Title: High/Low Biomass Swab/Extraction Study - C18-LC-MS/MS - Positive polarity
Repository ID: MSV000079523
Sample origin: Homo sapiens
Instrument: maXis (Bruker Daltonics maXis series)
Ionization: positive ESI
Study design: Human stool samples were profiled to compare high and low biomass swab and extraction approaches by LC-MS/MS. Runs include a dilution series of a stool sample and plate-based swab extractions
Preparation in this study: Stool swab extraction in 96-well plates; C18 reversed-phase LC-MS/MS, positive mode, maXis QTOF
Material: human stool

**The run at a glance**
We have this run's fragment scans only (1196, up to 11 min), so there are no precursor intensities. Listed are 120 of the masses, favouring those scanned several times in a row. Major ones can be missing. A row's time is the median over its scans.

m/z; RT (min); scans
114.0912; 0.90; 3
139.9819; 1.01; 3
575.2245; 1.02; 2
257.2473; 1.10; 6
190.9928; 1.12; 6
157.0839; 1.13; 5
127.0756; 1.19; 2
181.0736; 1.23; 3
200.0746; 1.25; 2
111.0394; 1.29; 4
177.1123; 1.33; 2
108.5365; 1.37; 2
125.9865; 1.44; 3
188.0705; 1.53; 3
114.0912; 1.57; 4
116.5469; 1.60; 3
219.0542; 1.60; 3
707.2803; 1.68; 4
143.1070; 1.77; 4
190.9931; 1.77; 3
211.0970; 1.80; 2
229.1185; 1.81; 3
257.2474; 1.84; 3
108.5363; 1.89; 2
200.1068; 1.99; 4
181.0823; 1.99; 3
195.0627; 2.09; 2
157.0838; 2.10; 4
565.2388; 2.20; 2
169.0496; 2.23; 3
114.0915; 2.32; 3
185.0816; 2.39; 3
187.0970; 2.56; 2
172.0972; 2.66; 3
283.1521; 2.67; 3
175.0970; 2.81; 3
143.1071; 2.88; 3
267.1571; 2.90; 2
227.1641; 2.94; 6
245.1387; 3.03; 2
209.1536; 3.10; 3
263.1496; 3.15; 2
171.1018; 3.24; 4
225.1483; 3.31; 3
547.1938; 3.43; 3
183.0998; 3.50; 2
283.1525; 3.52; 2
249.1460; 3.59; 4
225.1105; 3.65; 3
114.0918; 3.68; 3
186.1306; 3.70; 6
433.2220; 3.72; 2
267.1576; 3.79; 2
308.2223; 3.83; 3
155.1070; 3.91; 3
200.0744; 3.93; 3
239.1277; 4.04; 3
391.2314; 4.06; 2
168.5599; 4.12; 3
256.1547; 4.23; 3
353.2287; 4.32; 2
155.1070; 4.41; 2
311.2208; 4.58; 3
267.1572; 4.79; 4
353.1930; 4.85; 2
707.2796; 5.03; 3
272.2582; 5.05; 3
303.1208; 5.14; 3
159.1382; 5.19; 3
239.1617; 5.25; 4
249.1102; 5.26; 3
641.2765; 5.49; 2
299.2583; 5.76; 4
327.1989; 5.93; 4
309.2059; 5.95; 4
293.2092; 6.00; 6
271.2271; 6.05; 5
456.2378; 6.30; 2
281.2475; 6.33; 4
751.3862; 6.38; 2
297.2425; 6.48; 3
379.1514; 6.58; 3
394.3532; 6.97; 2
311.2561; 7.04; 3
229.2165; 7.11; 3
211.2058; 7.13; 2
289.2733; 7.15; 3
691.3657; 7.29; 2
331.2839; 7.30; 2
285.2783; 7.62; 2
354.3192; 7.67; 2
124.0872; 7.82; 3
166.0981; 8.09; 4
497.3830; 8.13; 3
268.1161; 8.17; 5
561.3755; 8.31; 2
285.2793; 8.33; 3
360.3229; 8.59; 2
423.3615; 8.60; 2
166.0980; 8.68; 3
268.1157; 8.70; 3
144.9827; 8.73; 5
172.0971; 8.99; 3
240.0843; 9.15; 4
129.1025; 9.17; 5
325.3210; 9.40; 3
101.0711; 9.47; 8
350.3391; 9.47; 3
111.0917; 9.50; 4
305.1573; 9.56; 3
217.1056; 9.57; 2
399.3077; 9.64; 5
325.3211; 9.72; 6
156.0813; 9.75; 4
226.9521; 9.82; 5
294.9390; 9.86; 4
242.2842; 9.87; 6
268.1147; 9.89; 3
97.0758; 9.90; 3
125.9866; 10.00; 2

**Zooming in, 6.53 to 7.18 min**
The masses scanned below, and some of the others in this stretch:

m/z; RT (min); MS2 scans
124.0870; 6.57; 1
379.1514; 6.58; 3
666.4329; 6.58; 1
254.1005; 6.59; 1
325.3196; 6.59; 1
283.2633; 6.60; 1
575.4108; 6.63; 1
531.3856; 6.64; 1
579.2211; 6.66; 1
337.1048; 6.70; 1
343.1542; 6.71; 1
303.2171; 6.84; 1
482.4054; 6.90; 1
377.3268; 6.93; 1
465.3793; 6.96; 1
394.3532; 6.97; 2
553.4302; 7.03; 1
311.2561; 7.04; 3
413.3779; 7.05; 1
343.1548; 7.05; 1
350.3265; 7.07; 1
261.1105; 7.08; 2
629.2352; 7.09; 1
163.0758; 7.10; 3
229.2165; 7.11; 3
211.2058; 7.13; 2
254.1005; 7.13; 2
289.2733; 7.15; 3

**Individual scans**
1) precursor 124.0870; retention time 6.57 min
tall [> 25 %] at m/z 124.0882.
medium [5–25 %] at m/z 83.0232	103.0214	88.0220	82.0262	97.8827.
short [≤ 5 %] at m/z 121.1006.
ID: Best ion formula, uncertain: C6H10N3+. This scan alone may not settle the call.

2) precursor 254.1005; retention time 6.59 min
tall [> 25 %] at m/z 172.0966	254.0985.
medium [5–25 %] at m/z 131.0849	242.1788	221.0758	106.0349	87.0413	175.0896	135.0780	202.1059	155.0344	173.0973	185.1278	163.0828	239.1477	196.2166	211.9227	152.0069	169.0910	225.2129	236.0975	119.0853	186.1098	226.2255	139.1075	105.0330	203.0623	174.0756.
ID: Ranked ion formulas (unconfirmed): C12H16NO5+, score 0.09.

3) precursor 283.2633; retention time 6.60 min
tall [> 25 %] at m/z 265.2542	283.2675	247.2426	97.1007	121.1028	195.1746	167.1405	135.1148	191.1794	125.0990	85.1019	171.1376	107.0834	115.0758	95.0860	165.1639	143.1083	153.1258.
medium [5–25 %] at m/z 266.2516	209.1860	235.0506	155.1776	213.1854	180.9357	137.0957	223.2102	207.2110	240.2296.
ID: Ranked ion formulas (unconfirmed): C18H35O2+, score 0.88. Top candidate: [M+H]+ of C18H34O2. Under C18H35O2+: assigned product ions: 265.2542 C18H33O+, 247.2426 C18H31+, 213.1854 C13H25O2+, 207.2110 C15H27+, 195.1746 C13H23O+, 171.1376 C10H19O2+, 165.1639 C12H21+, 143.1083 C8H15O2+, 137.0957 C9H13O+, 121.1028 C9H13+, 115.0758 C6H11O2+, 97.1007 C7H13+, 95.0860 C7H11+, 85.1019 C6H13+. Mass differences fit H2O to 265.2542, 2 H2O to 247.2426.

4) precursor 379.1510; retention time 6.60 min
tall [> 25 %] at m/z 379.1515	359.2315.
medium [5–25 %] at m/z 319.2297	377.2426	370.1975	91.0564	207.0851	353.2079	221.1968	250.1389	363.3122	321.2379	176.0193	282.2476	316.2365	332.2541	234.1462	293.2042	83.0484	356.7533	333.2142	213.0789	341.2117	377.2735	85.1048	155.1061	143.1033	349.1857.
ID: Best ion formula, uncertain: C21H24NaO5+. This ion alone may not settle the call. Much of the strong signal is not assigned to this ion.

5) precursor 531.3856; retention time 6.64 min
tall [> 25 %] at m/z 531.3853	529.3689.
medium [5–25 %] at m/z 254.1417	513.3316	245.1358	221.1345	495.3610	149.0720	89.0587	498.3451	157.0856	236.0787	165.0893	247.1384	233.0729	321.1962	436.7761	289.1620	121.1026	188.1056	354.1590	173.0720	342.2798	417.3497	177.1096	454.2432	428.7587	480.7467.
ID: Best ion formula, uncertain: C27H56NaO8+. This ion alone may not settle the call.

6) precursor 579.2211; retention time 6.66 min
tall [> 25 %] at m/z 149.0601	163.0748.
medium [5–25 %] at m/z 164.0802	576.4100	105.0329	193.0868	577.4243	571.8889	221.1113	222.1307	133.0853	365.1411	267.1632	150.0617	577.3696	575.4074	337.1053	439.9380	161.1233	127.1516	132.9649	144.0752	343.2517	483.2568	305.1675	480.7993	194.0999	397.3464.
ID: Best ion formula, uncertain: C32H35O10+. Confidence 0.74. Class: Benzene and substituted derivatives. This scan alone may not settle the call.
Peak formulas, by exact mass:
105.0329 C7H5O+
133.0853 C6H13O3+
149.0601 C9H9O2+
163.0748 C10H11O2+
193.0868 C11H13O3+
337.1053 C20H17O5+

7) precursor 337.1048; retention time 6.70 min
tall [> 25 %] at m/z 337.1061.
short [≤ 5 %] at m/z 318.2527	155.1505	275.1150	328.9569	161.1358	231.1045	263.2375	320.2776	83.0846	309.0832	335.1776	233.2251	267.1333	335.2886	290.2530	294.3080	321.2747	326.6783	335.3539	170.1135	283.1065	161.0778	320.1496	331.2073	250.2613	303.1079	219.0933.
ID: Best ion formula, uncertain: C18H18NaO5+. This ion alone may not settle the call.

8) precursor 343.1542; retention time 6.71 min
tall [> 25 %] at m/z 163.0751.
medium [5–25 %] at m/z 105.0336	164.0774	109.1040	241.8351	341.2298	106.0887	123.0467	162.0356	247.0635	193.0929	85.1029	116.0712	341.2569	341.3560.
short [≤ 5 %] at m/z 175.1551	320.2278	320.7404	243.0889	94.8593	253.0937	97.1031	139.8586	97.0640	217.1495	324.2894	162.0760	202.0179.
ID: [M+H]+ of C20H22O5; best candidate, uncertain: Di(propylene glycol) dibenzoate, CC(COCC(C)OC(=O)c1ccccc1)OC(=O)c1ccccc1. Confidence 0.54.
Peak formulas, by exact mass:
97.0640 C6H9O+
105.0336 C7H5O+
163.0751 C10H11O2+ loss of C10H12O3
Candidates for C20H22O5 [M+H]+, with the chance of each:
Di(propylene glycol) dibenzoate, CC(COCC(C)OC(=O)c1ccccc1)OC(=O)c1ccccc1 (0.54)
2-(2-benzoyloxypropoxy)propyl benzoate, CC(COC(=O)c1ccccc1)OCC(C)OC(=O)c1ccccc1 (0.07)
3-(3-benzoyloxypropoxy)propyl benzoate, O=C(OCCCOCCCOC(=O)c1ccccc1)c1ccccc1 (0.05)
something else (0.34)

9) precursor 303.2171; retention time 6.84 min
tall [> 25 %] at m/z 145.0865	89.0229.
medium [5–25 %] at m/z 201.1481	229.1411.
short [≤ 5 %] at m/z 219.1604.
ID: Likely dibutyl 2-butoxybutanedioate, CCCCOC(=O)CC(OCCCC)C(=O)OCCCC (C16H30O5, [M+H]+). Confidence 0.70.
Peak formulas, by exact mass:
89.0229 C3H5O3+
145.0865 C7H13O3+ loss of C9H18O2
201.1481 C11H21O3+ loss of C5H10O2
219.1604 C11H23O4+ loss of C5H8O
Candidates for C16H30O5 [M+H]+, with the chance of each:
dibutyl 2-butoxybutanedioate, CCCCOC(=O)CC(OCCCC)C(=O)OCCCC (0.70)
bis(2-methylpropyl) 2-(2-methylpropoxy)butanedioate, CC(C)COC(=O)CC(OCC(C)C)C(=O)OCC(C)C (0.03)
something else (0.27)

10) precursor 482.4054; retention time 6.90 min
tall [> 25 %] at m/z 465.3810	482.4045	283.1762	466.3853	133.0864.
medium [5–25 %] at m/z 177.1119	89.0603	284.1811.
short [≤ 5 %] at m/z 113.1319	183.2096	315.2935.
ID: C25H56NO7+; most likely C25H52O7 as [M+NH4]+. No structure assigned. Confidence 0.89. Class: Organooxygen compounds.
Peak formulas, by exact mass:
113.1319 C8H17+
183.2096 C13H27+
283.1762 C12H27O7+ loss of C13H29N
465.3810 C25H53O7+ loss of NH3
482.4045 precursor
Candidates for C25H52O7 [M+NH4]+, with the chance of each:
CCCCCCCCCCCCCOCCOCCOCCOCCOCCOCCO (0.33)
CC(C)CCCCCCCCCCOCCOCCOCCOCCOCCOCCO (0.15)
something else (0.52)

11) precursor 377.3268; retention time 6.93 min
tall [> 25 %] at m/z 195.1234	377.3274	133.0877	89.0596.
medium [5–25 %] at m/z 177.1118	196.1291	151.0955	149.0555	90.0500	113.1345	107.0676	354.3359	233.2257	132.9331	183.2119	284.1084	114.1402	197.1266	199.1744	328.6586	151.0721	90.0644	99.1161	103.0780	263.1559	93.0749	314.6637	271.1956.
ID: C21H45O5+; most likely C21H44O5 as [M+H]+. No structure assigned. Confidence 0.89. Class: Organooxygen compounds.
Peak formulas, by exact mass:
99.1161 C7H15+
151.0955 C6H15O4+
183.2119 C13H27+ loss of C8H18O5
195.1234 C8H19O5+ loss of C13H26
377.3274 precursor
Candidates for C21H44O5 [M+H]+, with the chance of each:
2-[2-[2-(2-tridecoxyethoxy)ethoxy]ethoxy]ethanol, CCCCCCCCCCCCCOCCOCCOCCOCCO (0.36)
1-[2-[2-[2-(2-pentoxyethoxy)ethoxy]ethoxy]ethoxy]octane, CCCCCCCCOCCOCCOCCOCCOCCCCC (0.09)
1-[2-[2-[2-(2-hexoxyethoxy)ethoxy]ethoxy]ethoxy]heptane, CCCCCCCOCCOCCOCCOCCOCCCCCC (0.06)
2-[2-[2-(2-tridecan-6-yloxyethoxy)ethoxy]ethoxy]ethanol, CCCCCCCC(CCCCC)OCCOCCOCCOCCO (0.06)
2-[2-[2-(2-tridecan-5-yloxyethoxy)ethoxy]ethoxy]ethanol, CCCCCCCCC(CCCC)OCCOCCOCCOCCO (0.05)
something else (0.38)

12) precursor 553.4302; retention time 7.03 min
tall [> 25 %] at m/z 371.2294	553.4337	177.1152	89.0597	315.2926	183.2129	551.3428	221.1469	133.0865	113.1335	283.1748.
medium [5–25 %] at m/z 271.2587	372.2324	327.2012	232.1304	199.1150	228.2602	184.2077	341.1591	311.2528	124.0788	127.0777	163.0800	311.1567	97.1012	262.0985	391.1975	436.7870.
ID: Ion formula C29H61O9+; adduct and structure open. This scan alone may not settle the call.

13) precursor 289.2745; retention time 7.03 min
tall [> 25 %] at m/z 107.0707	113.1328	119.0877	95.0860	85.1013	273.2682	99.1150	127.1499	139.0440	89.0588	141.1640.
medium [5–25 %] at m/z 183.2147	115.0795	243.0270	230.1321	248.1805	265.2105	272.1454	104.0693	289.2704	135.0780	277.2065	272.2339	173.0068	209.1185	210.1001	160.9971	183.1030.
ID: Best ion formula, uncertain: C17H37O3+. Much of the strong signal is not assigned to this ion.

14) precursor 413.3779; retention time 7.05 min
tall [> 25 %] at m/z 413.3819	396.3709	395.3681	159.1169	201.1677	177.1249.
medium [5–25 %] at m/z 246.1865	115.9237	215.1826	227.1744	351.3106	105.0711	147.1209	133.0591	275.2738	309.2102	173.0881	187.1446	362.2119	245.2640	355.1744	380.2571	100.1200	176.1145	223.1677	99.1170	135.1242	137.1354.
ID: Best ion formula, uncertain: C29H49O+. Much of the strong signal is not assigned to this ion.

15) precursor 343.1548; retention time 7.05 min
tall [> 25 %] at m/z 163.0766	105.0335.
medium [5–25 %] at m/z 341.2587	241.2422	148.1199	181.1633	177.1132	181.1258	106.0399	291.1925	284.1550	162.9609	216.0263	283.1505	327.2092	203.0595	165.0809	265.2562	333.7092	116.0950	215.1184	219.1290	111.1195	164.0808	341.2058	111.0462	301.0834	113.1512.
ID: [M+H]+ of C20H22O5; best candidate, uncertain: Di(propylene glycol) dibenzoate, CC(COCC(C)OC(=O)c1ccccc1)OC(=O)c1ccccc1. Confidence 0.54. Class: Benzene and substituted derivatives.
Peak formulas, by exact mass:
105.0335 C7H5O+
163.0766 C10H11O2+ loss of C10H12O3
Candidates for C20H22O5 [M+H]+, with the chance of each:
Di(propylene glycol) dibenzoate, CC(COCC(C)OC(=O)c1ccccc1)OC(=O)c1ccccc1 (0.54)
2-(2-benzoyloxypropoxy)propyl benzoate, CC(COC(=O)c1ccccc1)OCC(C)OC(=O)c1ccccc1 (0.06)
3-(3-benzoyloxypropoxy)propyl benzoate, O=C(OCCCOCCCOC(=O)c1ccccc1)c1ccccc1 (0.06)
something else (0.34)

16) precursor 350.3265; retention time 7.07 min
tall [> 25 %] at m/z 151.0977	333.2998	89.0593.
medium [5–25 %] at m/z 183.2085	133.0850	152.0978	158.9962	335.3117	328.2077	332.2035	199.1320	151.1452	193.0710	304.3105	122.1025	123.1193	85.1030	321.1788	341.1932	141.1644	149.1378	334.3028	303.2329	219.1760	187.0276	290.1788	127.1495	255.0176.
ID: Likely 2-[2-(2-tridecoxyethoxy)ethoxy]ethanol, CCCCCCCCCCCCCOCCOCCOCCO or a close isomer (C19H40O4, [M+NH4]+). Confidence 0.71.
Peak formulas, by exact mass:
127.1495 C9H19+
141.1644 C10H21+
151.0977 C6H15O4+ loss of C13H29N
333.2998 C19H41O4+ loss of NH3

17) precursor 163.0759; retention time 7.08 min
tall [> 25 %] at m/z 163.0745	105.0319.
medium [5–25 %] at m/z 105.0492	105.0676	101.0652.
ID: Best ion formula, uncertain: C10H11O2+. This scan alone may not settle the call.

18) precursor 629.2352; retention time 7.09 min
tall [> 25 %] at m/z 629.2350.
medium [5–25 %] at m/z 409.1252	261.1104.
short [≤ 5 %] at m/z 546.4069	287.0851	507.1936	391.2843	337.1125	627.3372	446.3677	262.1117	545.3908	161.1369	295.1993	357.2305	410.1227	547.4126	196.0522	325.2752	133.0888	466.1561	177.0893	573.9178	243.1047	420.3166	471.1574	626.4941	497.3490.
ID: Best ion formula, uncertain: C36H37O10+. This ion alone may not settle the call.

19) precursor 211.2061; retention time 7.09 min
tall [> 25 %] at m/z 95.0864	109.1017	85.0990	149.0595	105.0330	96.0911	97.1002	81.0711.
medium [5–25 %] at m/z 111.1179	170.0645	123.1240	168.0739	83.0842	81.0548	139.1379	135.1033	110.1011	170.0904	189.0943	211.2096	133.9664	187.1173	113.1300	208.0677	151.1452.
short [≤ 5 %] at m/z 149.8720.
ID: Best ion formula, uncertain: C14H27O+. Much of the strong signal is not assigned to this ion.

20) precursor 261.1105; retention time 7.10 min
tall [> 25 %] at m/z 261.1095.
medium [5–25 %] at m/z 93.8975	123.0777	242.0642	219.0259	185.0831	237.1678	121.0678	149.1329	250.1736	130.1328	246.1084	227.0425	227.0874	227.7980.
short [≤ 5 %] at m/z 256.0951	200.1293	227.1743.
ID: Best ion formula, uncertain: C13H18NaO4+. This ion alone may not settle the call.

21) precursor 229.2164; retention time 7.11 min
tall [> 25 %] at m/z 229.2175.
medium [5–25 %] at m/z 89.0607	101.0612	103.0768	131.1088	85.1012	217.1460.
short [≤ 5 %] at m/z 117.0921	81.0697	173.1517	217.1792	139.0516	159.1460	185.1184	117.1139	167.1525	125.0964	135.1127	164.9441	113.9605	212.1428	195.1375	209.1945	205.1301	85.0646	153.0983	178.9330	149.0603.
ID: Best ion formula, uncertain: C14H29O2+.

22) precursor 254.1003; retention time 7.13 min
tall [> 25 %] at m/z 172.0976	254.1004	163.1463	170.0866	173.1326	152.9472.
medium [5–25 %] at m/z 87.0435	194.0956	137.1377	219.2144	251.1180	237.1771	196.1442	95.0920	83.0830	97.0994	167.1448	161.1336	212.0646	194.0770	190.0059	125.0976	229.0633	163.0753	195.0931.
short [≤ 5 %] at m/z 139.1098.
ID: Best ion formula, uncertain: C10H17NNaO5+.

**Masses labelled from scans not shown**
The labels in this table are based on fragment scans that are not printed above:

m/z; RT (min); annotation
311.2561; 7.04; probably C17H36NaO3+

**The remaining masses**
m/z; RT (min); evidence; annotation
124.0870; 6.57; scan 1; tentatively C6H10N3+
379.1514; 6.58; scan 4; tentatively C21H24NaO5+ (the spectrum may be mixed)
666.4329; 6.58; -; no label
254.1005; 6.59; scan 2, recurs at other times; no label (perhaps background, or a peak's tail)
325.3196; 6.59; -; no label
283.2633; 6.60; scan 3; no label
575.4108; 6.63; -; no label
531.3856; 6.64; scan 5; tentatively C27H56NaO8+
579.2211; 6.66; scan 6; tentatively C32H35O10+
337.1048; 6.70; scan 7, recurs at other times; tentatively C18H18NaO5+ (perhaps background, or a peak's tail)
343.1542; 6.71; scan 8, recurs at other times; tentatively Di(propylene glycol) dibenzoate, C20H22O5 [M+H]+, usually a lab contaminant (perhaps background, or a peak's tail)
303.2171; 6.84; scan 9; likely dibutyl 2-butoxybutanedioate, C16H30O5 [M+H]+, usually a lab contaminant
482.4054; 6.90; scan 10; probably C25H52O7 [M+NH4]+
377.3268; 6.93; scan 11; probably C21H44O5 [M+H]+
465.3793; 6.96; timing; probably [M+H]+ of the molecule that gives 482.4054 (C25H52O7)
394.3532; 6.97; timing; probably [M+NH4]+ of the molecule that gives 377.3268 (C21H44O5)
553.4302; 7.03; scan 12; probably C29H61O9+
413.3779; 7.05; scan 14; tentatively C29H49O+ (the spectrum may be mixed)
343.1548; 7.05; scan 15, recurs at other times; tentatively Di(propylene glycol) dibenzoate, C20H22O5 [M+H]+, usually a lab contaminant (perhaps background, or a peak's tail)
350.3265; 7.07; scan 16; likely 2-[2-(2-tridecoxyethoxy)ethoxy]ethanol or an isomer, C19H40O4 [M+NH4]+, usually a lab contaminant
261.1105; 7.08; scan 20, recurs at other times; tentatively C13H18NaO4+ (perhaps background, or a peak's tail)
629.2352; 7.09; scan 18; tentatively C36H37O10+
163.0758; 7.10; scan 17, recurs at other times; tentatively C10H11O2+ (perhaps background, or a peak's tail)
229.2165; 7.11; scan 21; tentatively C14H29O2+
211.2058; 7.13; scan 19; tentatively C14H27O+ (the spectrum may be mixed)
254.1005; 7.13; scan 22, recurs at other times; tentatively C10H17NNaO5+ (perhaps background, or a peak's tail)
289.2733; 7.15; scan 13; tentatively C17H37O3+ (the spectrum may be mixed)

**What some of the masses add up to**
- At 6.90 min, 2 masses probably come from one molecule, C25H52O7: 482.4054 [M+NH4]+ and 465.3793 [M+H]+.
- At 6.93 min, 2 masses probably come from one molecule, C21H44O5: 377.3268 [M+H]+ and 394.3532 [M+NH4]+.